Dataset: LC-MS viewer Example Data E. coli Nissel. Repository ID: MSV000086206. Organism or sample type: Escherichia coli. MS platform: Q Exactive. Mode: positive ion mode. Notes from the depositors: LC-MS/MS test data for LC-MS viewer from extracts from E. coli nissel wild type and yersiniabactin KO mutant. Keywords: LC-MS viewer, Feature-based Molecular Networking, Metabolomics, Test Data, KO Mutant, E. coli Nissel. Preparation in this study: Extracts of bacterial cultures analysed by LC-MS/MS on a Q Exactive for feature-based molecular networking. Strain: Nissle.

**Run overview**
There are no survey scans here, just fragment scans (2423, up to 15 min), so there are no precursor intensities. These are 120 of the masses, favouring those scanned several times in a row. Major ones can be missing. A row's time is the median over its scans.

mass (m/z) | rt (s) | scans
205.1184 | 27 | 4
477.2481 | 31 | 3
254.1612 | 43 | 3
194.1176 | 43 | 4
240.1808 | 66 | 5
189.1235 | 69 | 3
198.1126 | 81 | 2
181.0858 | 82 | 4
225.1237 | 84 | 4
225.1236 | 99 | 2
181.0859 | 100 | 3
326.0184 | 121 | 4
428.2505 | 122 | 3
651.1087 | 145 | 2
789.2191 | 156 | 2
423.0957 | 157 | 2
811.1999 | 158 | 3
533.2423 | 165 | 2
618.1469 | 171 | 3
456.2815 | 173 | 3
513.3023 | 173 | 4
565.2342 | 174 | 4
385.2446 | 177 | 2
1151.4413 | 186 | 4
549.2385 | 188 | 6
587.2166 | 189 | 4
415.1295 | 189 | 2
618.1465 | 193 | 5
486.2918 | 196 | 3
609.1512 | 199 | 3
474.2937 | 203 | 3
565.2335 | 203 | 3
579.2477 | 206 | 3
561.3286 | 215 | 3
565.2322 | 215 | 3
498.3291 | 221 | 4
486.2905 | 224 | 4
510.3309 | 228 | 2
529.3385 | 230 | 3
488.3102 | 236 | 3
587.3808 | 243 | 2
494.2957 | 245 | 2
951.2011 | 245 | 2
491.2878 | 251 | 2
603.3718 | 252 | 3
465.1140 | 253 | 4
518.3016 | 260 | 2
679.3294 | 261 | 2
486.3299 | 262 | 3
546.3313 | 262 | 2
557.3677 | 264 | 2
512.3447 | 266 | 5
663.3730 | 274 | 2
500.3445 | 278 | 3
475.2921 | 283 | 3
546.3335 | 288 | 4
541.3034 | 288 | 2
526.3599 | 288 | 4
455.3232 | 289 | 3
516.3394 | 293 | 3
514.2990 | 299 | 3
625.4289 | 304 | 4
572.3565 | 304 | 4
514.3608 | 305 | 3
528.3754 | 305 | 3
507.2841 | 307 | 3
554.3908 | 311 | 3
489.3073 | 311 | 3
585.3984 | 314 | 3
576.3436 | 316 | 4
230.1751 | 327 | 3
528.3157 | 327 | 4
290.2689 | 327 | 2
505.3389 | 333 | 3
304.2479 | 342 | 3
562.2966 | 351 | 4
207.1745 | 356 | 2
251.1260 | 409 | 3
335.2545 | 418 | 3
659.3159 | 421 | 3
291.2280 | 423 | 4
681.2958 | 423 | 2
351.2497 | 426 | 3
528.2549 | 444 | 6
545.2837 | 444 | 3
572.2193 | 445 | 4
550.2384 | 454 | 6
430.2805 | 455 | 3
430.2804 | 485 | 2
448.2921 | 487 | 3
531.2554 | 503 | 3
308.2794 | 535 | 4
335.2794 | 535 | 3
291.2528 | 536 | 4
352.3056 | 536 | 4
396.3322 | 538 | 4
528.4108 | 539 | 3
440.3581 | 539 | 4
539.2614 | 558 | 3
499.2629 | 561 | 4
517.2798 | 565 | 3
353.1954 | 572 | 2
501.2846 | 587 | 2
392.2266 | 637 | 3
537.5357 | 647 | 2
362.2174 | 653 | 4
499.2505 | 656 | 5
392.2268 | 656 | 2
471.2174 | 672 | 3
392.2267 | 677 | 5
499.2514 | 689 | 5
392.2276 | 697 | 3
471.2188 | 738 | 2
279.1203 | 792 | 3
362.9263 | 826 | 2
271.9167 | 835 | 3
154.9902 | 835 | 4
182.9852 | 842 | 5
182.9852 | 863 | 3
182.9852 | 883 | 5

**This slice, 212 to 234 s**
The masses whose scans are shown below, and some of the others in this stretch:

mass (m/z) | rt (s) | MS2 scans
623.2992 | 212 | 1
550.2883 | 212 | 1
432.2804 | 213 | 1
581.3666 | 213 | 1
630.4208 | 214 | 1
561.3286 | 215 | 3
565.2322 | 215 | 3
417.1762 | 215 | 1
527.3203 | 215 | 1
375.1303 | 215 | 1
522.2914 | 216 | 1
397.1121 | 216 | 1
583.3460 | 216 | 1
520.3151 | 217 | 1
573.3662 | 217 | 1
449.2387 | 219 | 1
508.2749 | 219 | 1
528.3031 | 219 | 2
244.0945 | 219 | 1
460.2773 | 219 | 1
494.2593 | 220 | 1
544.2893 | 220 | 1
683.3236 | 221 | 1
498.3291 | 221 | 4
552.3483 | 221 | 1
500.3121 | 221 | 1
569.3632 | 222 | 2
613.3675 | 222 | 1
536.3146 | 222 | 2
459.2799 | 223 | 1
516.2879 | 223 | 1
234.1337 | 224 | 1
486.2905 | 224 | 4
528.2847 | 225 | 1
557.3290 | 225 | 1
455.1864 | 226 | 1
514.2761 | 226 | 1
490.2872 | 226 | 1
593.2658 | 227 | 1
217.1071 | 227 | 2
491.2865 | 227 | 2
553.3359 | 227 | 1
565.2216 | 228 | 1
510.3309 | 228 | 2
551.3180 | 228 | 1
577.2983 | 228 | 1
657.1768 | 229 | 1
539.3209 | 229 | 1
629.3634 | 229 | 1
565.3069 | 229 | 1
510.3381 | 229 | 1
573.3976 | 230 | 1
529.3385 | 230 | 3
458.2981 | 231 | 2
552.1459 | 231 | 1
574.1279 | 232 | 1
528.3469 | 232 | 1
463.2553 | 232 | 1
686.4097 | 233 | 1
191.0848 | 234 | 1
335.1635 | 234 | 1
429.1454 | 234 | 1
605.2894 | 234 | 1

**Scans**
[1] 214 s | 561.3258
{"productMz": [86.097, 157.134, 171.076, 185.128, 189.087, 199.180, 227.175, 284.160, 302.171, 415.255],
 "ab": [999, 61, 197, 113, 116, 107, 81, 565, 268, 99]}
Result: C24H45N6O9+; most likely C24H44N6O9 as [M+H]+. No structure assigned. Confidence 0.99. Class: Carboxylic acids and derivatives.
Assigned peaks: 415.255 = C19H35N4O6+; 302.171 = C13H24N3O5+; 284.160 = C13H22N3O4+; 227.175 = C12H23N2O2+; 199.180 = C11H23N2O+; 189.087 = C7H13N2O4+; 185.128 = C9H17N2O2+; 171.076 = C7H11N2O3+; 157.134 = C8H17N2O+; 86.097 = C5H12N+

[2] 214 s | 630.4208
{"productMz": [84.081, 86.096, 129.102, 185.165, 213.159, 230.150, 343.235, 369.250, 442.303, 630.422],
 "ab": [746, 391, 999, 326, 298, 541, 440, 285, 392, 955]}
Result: Small ions: 129.102 C6H13N2O+, 86.096 C5H12N+, 84.081 C5H10N+.

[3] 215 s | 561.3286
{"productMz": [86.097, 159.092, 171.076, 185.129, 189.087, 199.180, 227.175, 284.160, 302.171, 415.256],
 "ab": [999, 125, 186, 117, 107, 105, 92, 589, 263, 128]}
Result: Small ions: 171.076 C7H11N2O3+, 159.092 C10H11N2+, 86.097 C5H12N+. Tentative formulas, best first: C29H45N4O7+, score 0.25.

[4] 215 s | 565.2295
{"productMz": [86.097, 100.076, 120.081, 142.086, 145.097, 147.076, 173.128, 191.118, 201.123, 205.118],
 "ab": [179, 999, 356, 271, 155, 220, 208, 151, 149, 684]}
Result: Ion C32H32F3N2O4+; neutral C32H31F3N2O4, RDBE 17; structure open.
Assigned peaks: 205.118 = C8H17N2O4+; 201.123 = C9H17N2O3+; 191.118 = C11H15N2O+; 173.128 = C8H17N2O2+; 147.076 = C5H11N2O3+; 145.097 = C6H13N2O2+; 142.086 = C7H12NO2+; 120.081 = C8H10N+; 100.076 = C5H10NO+; 86.097 = C5H12N+

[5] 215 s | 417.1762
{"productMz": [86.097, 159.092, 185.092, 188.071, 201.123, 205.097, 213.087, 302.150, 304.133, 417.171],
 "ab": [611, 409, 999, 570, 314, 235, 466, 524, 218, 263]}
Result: Small ions: 159.092 C10H11N2+, 86.097 C5H12N+. Tentative formulas, best first: C20H25N4O6+, score 0.47. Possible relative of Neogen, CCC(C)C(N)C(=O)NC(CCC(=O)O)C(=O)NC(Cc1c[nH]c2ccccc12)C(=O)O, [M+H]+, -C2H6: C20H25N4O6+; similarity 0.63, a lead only.

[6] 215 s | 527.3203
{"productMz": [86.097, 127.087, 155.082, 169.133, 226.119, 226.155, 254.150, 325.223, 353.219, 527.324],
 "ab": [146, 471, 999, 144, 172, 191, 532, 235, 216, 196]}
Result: Small ions: 155.082 C7H11N2O2+, 127.087 C6H11N2O+, 86.097 C5H12N+.

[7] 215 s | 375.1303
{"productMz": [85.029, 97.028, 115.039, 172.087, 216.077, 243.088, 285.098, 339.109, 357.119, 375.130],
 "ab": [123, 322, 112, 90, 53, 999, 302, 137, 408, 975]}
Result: C17H19N4O6+; most likely C17H18N4O6 as [M+H]+. No structure assigned. Confidence 0.99. Class: Pteridines and derivatives.
Assigned peaks: 375.130 = precursor; 357.119 = C17H17N4O5+ (loss of H2O); 339.109 = C17H15N4O4+ (loss of 2 H2O); 285.098 = C14H13N4O3+ (loss of C3H6O3); 243.088 = C12H11N4O2+; 216.077 = C11H10N3O2+; 172.087 = C10H10N3+; 115.039 = C5H7O3+; 97.028 = C5H5O2+; 85.029 = C4H5O2+

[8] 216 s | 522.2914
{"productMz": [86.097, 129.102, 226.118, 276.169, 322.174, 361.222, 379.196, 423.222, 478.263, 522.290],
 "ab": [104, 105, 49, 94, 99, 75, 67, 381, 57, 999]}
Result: Small ions: 129.102 C6H13N2O+, 86.097 C5H12N+.

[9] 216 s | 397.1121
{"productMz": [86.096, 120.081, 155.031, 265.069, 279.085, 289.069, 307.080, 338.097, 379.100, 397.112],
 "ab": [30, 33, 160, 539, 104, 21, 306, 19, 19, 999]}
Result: Comes out with scan 7, and the two masses fit one molecule, C17H18N4O6, as [M+H]+ there and [M+Na]+ here. The ion is then C17H18N4NaO6+.
Assigned peaks: 397.112 = precursor; 307.080 = C14H12N4NaO3+ (loss of C3H6O3); 265.069 = C12H10N4NaO2+; 155.031 = C5H8NaO4+; 120.081 = C8H10N+; 86.096 = C5H12N+
Candidates for C17H18N4O6 [M+Na]+, with the chance of each: Cc1cc2nc3c(=O)[nH]c(=O)nc-3n(CC(O)C(O)C(=O)CO)c2cc1C: 0.23; none of these: 0.77

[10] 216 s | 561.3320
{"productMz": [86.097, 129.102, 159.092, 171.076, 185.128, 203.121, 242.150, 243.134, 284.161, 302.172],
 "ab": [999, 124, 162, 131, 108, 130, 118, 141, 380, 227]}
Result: Small ions: 171.076 C7H11N2O3+, 159.092 C10H11N2+, 129.102 C6H13N2O+, 86.097 C5H12N+.

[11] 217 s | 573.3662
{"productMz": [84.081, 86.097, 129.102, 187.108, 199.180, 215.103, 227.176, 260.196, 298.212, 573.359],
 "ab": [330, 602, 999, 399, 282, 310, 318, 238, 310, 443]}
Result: Small ions: 129.102 C6H13N2O+, 86.097 C5H12N+, 84.081 C5H10N+.

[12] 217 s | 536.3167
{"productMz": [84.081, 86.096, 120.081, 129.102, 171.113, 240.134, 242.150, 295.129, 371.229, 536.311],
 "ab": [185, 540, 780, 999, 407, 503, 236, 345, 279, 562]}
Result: Small ions: 171.113 C8H15N2O2+, 129.102 C6H13N2O+, 120.081 C8H10N+, 86.096 C5H12N+, 84.081 C5H10N+.

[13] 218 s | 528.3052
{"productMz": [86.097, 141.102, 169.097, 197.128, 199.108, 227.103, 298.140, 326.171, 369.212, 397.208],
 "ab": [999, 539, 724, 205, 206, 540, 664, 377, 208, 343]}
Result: C24H42N5O8+; most likely C24H41N5O8 as [M+H]+. No structure assigned. Confidence 1.00. Class: Polypeptides.
Assigned peaks: 397.208 = C18H29N4O6+; 369.212 = C17H29N4O5+; 326.171 = C15H24N3O5+; 298.140 = C13H20N3O5+; 227.103 = C10H15N2O4+; 199.108 = C9H15N2O3+; 197.128 = C10H17N2O2+; 169.097 = C8H13N2O2+; 141.102 = C7H13N2O+; 86.097 = C5H12N+

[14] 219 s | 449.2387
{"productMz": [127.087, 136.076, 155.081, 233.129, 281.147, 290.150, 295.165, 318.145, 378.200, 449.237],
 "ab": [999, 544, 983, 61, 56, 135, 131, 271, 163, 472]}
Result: C22H33N4O6+; most likely C22H32N4O6 as [M+H]+. No structure assigned. Confidence 0.98. Class: Polypeptides.
Assigned peaks: 449.237 = precursor; 318.145 = C16H20N3O4+; 295.165 = C15H23N2O4+; 290.150 = C15H20N3O3+; 233.129 = C13H17N2O2+; 155.081 = C7H11N2O2+; 136.076 = C8H10NO+; 127.087 = C6H11N2O+
Candidates for C22H32N4O6 [M+H]+, with the chance of each: CCC(C)C(NC(=O)C(Cc1ccc(O)cc1)NC(=O)C1CCCN1C(=O)CN)C(=O)O (in silico): 0.09; CC(C)CC(NC(=O)C(Cc1ccc(O)cc1)NC(=O)C1CCCN1C(=O)CN)C(=O)O (in silico): 0.06; none of these: 0.85

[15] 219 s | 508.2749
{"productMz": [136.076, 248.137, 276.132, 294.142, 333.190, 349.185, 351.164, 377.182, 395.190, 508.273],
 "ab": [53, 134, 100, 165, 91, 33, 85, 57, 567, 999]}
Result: C22H39N5NaO7+; most likely C22H39N5O7 as [M+Na]+. No structure assigned. Confidence 0.99.
Assigned peaks: 508.273 = precursor; 395.190 = C16H28N4NaO6+; 351.164 = C14H24N4NaO5+; 349.185 = C15H26N4NaO4+; 276.132 = C12H19N3NaO3+; 248.137 = C11H19N3NaO2+; 136.076 = C8H10NO+

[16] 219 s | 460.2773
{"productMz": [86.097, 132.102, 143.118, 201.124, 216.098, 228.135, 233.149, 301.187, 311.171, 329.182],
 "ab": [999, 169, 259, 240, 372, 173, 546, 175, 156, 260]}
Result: C20H38N5O7+; most likely C20H37N5O7 as [M+H]+. No structure assigned. Confidence 0.87.
Assigned peaks: 329.182 = C14H25N4O5+; 311.171 = C14H23N4O4+; 301.187 = C13H25N4O4+; 233.149 = C10H21N2O4+; 228.135 = C10H18N3O3+; 216.098 = C8H14N3O4+; 143.118 = C7H15N2O+; 132.102 = C6H14NO2+; 86.097 = C5H12N+

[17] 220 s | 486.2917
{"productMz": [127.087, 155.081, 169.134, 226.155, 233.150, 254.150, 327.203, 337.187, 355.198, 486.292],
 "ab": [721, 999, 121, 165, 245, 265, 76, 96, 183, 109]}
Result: C22H40N5O7+; most likely C22H39N5O7 as [M+H]+. No structure assigned. Confidence 0.77.
Assigned peaks: 486.292 = precursor; 355.198 = C16H27N4O5+; 337.187 = C16H25N4O4+; 327.203 = C15H27N4O4+; 254.150 = C12H20N3O3+; 233.150 = C10H21N2O4+; 226.155 = C11H20N3O2+; 169.134 = C9H17N2O+; 155.081 = C7H11N2O2+; 127.087 = C6H11N2O+

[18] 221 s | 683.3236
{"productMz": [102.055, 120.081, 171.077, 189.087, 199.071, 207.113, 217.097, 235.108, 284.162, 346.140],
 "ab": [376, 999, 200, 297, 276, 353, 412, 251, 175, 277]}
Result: Small ions: 120.081 C8H10N+, 102.055 C4H8NO2+.

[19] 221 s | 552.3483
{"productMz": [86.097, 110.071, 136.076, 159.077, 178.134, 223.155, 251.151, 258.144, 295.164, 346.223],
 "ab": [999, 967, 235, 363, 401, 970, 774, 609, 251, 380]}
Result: C26H46N7O6+; most likely C26H45N7O6 as [M+H]+. No structure assigned. Confidence 0.96. Class: Polypeptides.
Assigned peaks: 258.144 = C11H20N3O4+; 251.151 = C12H19N4O2+; 223.155 = C11H19N4O+; 178.134 = C10H16N3+; 159.077 = C6H11N2O3+; 136.076 = C8H10NO+; 110.071 = C5H8N3+; 86.097 = C5H12N+

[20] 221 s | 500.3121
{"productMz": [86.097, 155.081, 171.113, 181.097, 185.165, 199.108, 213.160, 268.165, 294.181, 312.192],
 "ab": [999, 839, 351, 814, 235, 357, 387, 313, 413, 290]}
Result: Small ions: 171.113 C8H15N2O2+, 155.081 C7H11N2O2+, 86.097 C5H12N+. Tentative formulas, best first: C28H42N3O5+, score 0.47.

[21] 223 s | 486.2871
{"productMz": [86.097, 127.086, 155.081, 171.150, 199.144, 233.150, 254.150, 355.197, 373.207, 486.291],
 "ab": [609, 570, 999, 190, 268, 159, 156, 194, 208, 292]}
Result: Small ions: 171.150 C9H19N2O+, 155.081 C7H11N2O2+, 127.086 C6H11N2O+, 86.097 C5H12N+.

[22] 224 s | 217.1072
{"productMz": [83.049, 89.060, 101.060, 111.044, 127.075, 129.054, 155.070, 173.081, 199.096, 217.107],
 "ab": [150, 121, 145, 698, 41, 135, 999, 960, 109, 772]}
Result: Composition C10H17O5+; not identified further. Confidence 0.99.
Assigned peaks: 217.107 = precursor; 199.096 = C10H15O4+ (loss of H2O); 173.081 = C8H13O4+ (loss of C2H4O); 155.070 = C8H11O3+ (loss of C2H6O2); 129.054 = C6H9O3+ (loss of C4H8O2); 127.075 = C7H11O2+ (loss of C3H6O3); 111.044 = C6H7O2+; 101.060 = C5H9O2+; 89.060 = C4H9O2+; 83.049 = C5H7O+

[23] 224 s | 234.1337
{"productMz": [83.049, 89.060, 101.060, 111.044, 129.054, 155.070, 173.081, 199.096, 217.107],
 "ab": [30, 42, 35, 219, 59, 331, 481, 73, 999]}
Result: Composition C10H20NO5+; not identified further. Confidence 1.00.
Assigned peaks: 217.107 = C10H17O5+ (loss of NH3); 199.096 = C10H15O4+ (loss of H2O + NH3); 173.081 = C8H13O4+ (loss of C2H7NO); 155.070 = C8H11O3+; 129.054 = C6H9O3+; 111.044 = C6H7O2+; 89.060 = C4H9O2+

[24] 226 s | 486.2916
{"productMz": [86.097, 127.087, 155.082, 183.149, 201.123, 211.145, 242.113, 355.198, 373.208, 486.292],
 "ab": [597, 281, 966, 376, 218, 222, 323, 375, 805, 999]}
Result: C22H40N5O7+; most likely C22H39N5O7 as [M+H]+. No structure assigned. Confidence 0.82.
Assigned peaks: 486.292 = precursor; 373.208 = C16H29N4O6+; 355.198 = C16H27N4O5+; 242.113 = C10H16N3O4+; 211.145 = C11H19N2O2+; 201.123 = C9H17N2O3+; 183.149 = C10H19N2O+; 155.082 = C7H11N2O2+; 127.087 = C6H11N2O+; 86.097 = C5H12N+

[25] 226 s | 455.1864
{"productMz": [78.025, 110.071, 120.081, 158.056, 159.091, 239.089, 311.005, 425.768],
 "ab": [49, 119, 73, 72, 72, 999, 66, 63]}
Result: [2M+Na]+ of C10H16O5; best candidate, uncertain: Lactone G (AA-DEG), O=C1CCCCC(=O)OCCOCCO1. Another ion of the same compound would help confirm this. Confidence 0.66.
Assigned peaks: 239.089 = C10H16NaO5+

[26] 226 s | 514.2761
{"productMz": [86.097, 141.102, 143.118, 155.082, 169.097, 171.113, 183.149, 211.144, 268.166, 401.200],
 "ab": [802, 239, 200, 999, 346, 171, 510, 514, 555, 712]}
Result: Small ions: 171.113 C8H15N2O2+, 169.097 C8H13N2O2+, 155.082 C7H11N2O2+, 143.118 C7H15N2O+, 141.102 C7H13N2O+, 86.097 C5H12N+.

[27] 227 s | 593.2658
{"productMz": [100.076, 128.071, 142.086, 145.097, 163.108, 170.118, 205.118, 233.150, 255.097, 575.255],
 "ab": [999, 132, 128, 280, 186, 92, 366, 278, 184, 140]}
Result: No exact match. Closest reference: Aerobactin, CC(=O)N(O)CCCCC(NC(=O)CC(O)(CC(=O)NC(CCCCN(O)C(C)=O)C(=O)O)C(=O)O)C(=O)O ([M+H]+ 565.2352), shifted by +28.0313 (+C2H4). Ion C24H41N4O13+, neutral C24H40N4O13. The scaffold is a hypothesis.
Assigned peaks: 575.255 = C24H39N4O12+ (loss of H2O); 255.097 = C11H15N2O5+; 233.150 = C10H21N2O4+; 205.118 = C8H17N2O4+; 170.118 = C9H16NO2+; 163.108 = C6H15N2O3+; 145.097 = C6H13N2O2+; 142.086 = C7H12NO2+; 128.071 = C6H10NO2+; 100.076 = C5H10NO+

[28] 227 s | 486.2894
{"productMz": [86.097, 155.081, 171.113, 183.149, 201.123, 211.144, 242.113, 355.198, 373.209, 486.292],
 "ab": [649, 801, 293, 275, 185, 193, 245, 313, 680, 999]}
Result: C22H40N5O7+; most likely C22H39N5O7 as [M+H]+. No structure assigned. Confidence 0.82.
Assigned peaks: 486.292 = precursor; 373.209 = C16H29N4O6+; 355.198 = C16H27N4O5+; 242.113 = C10H16N3O4+; 211.144 = C11H19N2O2+; 201.123 = C9H17N2O3+; 183.149 = C10H19N2O+; 171.113 = C8H15N2O2+; 155.081 = C7H11N2O2+; 86.097 = C5H12N+

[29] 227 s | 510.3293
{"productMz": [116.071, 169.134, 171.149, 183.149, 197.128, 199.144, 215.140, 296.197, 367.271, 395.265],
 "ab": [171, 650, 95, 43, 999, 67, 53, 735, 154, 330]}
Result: C25H44N5O6+; most likely C25H43N5O6 as [M+H]+. No structure assigned. Confidence 0.97. Class: Polypeptides.
Assigned peaks: 395.265 = C20H35N4O4+; 367.271 = C19H35N4O3+; 296.197 = C15H26N3O3+; 215.140 = C10H19N2O3+; 199.144 = C10H19N2O2+; 197.128 = C10H17N2O2+; 183.149 = C10H19N2O+; 171.149 = C9H19N2O+; 169.134 = C9H17N2O+; 116.071 = C5H10NO2+
Candidates for C25H43N5O6 [M+H]+, with the chance of each: CC(C)C(NC(=O)C1CCCN1)C(=O)NC(C(=O)NC(C(=O)N1CCCC1C(=O)O)C(C)C)C(C)C (in silico): 0.16; CC(C)C(N)C(=O)NC(C(=O)N1CCCC1C(=O)NC(C(=O)N1CCCC1C(=O)O)C(C)C)C(C)C: 0.08; CC(C)C(N)C(=O)NC(C(=O)NC(C(=O)N1CCCC1C(=O)N1CCCC1C(=O)O)C(C)C)C(C)C: 0.07; none of these: 0.69

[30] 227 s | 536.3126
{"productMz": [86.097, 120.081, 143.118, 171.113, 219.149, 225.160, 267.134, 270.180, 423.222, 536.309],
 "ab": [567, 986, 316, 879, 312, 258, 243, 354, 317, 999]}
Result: Small ions: 171.113 C8H15N2O2+, 143.118 C7H15N2O+, 120.081 C8H10N+, 86.097 C5H12N+. Tentative formulas, best first: C31H42N3O5+, score 0.41.

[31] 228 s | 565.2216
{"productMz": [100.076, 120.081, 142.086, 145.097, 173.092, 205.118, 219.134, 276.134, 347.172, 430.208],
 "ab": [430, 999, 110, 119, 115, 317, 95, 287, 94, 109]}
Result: Small ions: 173.092 C7H13N2O3+, 145.097 C6H13N2O2+, 142.086 C7H12NO2+, 120.081 C8H10N+, 100.076 C5H10NO+.

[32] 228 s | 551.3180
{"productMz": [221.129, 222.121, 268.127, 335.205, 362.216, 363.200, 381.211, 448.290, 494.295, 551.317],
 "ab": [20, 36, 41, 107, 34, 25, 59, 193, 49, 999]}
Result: Tentative formulas, best first: C25H47N2O11+, score 0.50. Assuming C25H47N2O11+: assigned ions: 494.295 C23H44NO10+, 448.290 C22H42NO8+, 381.211 C17H33O9+, 363.200 C17H31O8+, 362.216 C17H32NO7+, 335.205 C16H31O7+, 221.129 C12H17N2O2+.

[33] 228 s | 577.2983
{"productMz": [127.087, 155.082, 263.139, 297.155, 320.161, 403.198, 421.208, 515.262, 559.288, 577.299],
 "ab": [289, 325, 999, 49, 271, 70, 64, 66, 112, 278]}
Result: C27H41N6O8+; most likely C27H40N6O8 as [M+H]+. No structure assigned. Confidence 0.98. Class: Polypeptides.
Assigned peaks: 577.299 = precursor; 559.288 = C27H39N6O7+ (loss of H2O); 515.262 = C25H35N6O6+ (loss of C2H6O2); 421.208 = C20H29N4O6+; 403.198 = C20H27N4O5+; 320.161 = C16H22N3O4+; 297.155 = C12H25O8+; 263.139 = C14H19N2O3+; 155.082 = C7H11N2O2+; 127.087 = C6H11N2O+
Candidates for C27H40N6O8 [M+H]+, with the chance of each: CC(C)C(N)C(=O)NCC(=O)NC(C(=O)NCC(=O)N1CCCC1C(=O)NC(Cc1ccccc1)C(=O)O)C(C)O (in silico): 0.16; none of these: 0.84

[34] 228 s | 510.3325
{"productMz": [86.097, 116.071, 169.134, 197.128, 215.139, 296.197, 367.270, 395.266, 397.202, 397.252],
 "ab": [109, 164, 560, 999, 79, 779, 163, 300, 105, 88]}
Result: Small ions: 169.134 C9H17N2O+, 116.071 C5H10NO2+, 86.097 C5H12N+.

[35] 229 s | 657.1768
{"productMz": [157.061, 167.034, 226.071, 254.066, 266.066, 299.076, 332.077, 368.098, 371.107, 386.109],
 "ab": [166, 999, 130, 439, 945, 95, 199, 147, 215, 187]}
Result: Small ions: 157.061 C6H9N2O3+. Tentative formulas, best first: C27H33N2O17+, score 0.35.

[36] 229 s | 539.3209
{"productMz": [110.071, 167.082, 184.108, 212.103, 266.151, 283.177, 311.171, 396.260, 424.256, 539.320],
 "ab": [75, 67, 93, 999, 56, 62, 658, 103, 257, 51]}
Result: Small ions: 167.082 C8H11N2O2+, 110.071 C5H8N3+.

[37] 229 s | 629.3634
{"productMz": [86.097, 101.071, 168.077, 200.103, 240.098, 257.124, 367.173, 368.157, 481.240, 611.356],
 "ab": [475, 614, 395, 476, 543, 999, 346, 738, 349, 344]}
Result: Small ions: 168.077 C7H10N3O2+, 101.071 C4H9N2O+, 86.097 C5H12N+.

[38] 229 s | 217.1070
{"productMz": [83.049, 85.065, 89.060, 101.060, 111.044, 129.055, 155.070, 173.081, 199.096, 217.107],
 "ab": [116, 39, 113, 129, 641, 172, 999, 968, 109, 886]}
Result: [M+H]+ of C10H16O5; best candidate, uncertain: Lactone G (AA-DEG), O=C1CCCCC(=O)OCCOCCO1. Confidence 0.62.
Assigned peaks: 217.107 = precursor; 199.096 = C10H15O4+ (loss of H2O); 173.081 = C8H13O4+ (loss of C2H4O); 155.070 = C8H11O3+ (loss of C2H6O2); 129.055 = C6H9O3+ (loss of C4H8O2); 111.044 = C6H7O2+; 101.060 = C5H9O2+; 89.060 = C4H9O2+; 83.049 = C5H7O+
Candidates for C10H16O5 [M+H]+, with the chance of each: Lactone G (AA-DEG), O=C1CCCCC(=O)OCCOCCO1: 0.62; none of these: 0.38

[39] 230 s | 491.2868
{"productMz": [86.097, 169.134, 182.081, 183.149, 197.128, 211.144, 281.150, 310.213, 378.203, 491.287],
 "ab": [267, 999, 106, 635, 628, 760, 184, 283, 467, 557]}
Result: C25H39N4O6+; most likely C25H38N4O6 as [M+H]+. No structure assigned. Confidence 1.00. Class: Polypeptides.
Assigned peaks: 491.287 = precursor; 378.203 = C19H28N3O5+; 310.213 = C16H28N3O3+; 281.150 = C14H21N2O4+; 211.144 = C11H19N2O2+; 197.128 = C10H17N2O2+; 183.149 = C10H19N2O+; 182.081 = C9H12NO3+; 169.134 = C9H17N2O+; 86.097 = C5H12N+
Candidates for C25H38N4O6 [M+H]+, with the chance of each: CC(C)CC(N)C(=O)N1CCCC1C(=O)NC(C(=O)NC(Cc1ccc(O)cc1)C(=O)O)C(C)C (in silico): 0.06; CCC(C)C(N)C(=O)N1CCCC1C(=O)NC(C(=O)NC(Cc1ccc(O)cc1)C(=O)O)C(C)C (in silico): 0.06; none of these: 0.88

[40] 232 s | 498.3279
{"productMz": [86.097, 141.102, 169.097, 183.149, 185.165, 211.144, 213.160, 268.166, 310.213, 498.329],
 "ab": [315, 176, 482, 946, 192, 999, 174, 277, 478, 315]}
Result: C24H44N5O6+; most likely C24H43N5O6 as [M+H]+. No structure assigned. Confidence 0.97. Class: Polypeptides.
Assigned peaks: 498.329 = precursor; 310.213 = C16H28N3O3+; 268.166 = C13H22N3O3+; 213.160 = C11H21N2O2+; 211.144 = C11H19N2O2+; 185.165 = C10H21N2O+; 183.149 = C10H19N2O+; 169.097 = C8H13N2O2+; 141.102 = C7H13N2O+; 86.097 = C5H12N+

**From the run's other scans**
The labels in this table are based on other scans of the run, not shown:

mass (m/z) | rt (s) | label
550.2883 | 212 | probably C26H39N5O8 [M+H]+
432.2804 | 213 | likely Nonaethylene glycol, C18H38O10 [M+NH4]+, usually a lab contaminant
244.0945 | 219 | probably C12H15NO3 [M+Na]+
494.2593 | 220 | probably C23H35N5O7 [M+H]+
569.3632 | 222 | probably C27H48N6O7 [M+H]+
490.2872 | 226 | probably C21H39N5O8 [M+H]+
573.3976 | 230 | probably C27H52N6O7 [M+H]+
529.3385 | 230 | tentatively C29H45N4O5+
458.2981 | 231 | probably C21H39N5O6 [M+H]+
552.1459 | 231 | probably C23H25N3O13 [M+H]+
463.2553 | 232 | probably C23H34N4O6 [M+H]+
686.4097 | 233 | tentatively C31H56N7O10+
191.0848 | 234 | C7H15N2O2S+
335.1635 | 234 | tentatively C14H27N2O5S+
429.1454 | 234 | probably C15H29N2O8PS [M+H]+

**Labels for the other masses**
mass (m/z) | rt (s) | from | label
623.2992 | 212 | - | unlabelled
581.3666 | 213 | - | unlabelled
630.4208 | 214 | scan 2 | unlabelled
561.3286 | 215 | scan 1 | probably C24H44N6O9 [M+H]+
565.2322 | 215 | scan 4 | C32H32F3N2O4+
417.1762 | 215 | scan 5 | unlabelled
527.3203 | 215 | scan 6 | unlabelled
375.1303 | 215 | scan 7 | probably C17H18N4O6 [M+H]+
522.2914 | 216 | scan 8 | unlabelled
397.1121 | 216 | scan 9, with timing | probably [M+Na]+ of the molecule that gives 375.1303 (C17H18N4O6)
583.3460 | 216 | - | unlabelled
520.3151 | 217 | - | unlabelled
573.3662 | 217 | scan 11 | unlabelled
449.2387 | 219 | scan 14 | probably C22H32N4O6 [M+H]+
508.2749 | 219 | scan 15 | probably C22H39N5O7 [M+Na]+
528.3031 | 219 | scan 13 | probably C24H41N5O8 [M+H]+
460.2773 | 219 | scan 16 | probably C20H37N5O7 [M+H]+
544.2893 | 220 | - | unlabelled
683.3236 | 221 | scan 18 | unlabelled
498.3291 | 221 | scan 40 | probably C24H43N5O6 [M+H]+
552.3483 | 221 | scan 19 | probably C26H45N7O6 [M+H]+
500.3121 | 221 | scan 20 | unlabelled
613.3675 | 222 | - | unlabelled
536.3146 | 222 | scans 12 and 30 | unlabelled
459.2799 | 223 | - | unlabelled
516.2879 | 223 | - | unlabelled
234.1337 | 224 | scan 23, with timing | probably [M+NH4]+ of the molecule that gives 217.1071 (tentatively Lactone G (AA-DEG)), usually a lab contaminant
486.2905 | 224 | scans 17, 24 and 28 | probably C22H39N5O7 [M+H]+
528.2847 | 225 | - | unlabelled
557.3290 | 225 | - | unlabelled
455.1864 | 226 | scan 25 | tentatively Lactone G (AA-DEG), C10H16O5 [2M+Na]+, usually a lab contaminant
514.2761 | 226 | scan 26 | unlabelled
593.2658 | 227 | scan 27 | probably C24H40N4O13 [M+H]+
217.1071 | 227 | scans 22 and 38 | tentatively Lactone G (AA-DEG), C10H16O5 [M+H]+, usually a lab contaminant
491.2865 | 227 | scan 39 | probably C25H38N4O6 [M+H]+
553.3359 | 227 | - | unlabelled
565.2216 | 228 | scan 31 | unlabelled
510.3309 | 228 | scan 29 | probably C25H43N5O6 [M+H]+
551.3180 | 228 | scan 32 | unlabelled
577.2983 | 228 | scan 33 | probably C27H40N6O8 [M+H]+
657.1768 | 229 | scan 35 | unlabelled
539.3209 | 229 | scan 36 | unlabelled
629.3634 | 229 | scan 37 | unlabelled
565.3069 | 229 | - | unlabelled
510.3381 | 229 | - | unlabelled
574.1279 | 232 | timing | probably [M+Na]+ of the molecule that gives 552.1459 (C23H25N3O13)
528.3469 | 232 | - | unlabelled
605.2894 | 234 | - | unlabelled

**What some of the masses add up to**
- At 215 s, 2 masses probably come from one molecule, C17H18N4O6: 375.1303 [M+H]+ and 397.1121 [M+Na]+.
- At 227 s, 2 masses probably come from one molecule, tentatively Lactone G (AA-DEG) (C10H16O5), usually a lab contaminant: 217.1071 [M+H]+ and 234.1337 [M+NH4]+.
- At 231 s, 2 masses probably come from one molecule, C23H25N3O13: 552.1459 [M+H]+ and 574.1279 [M+Na]+.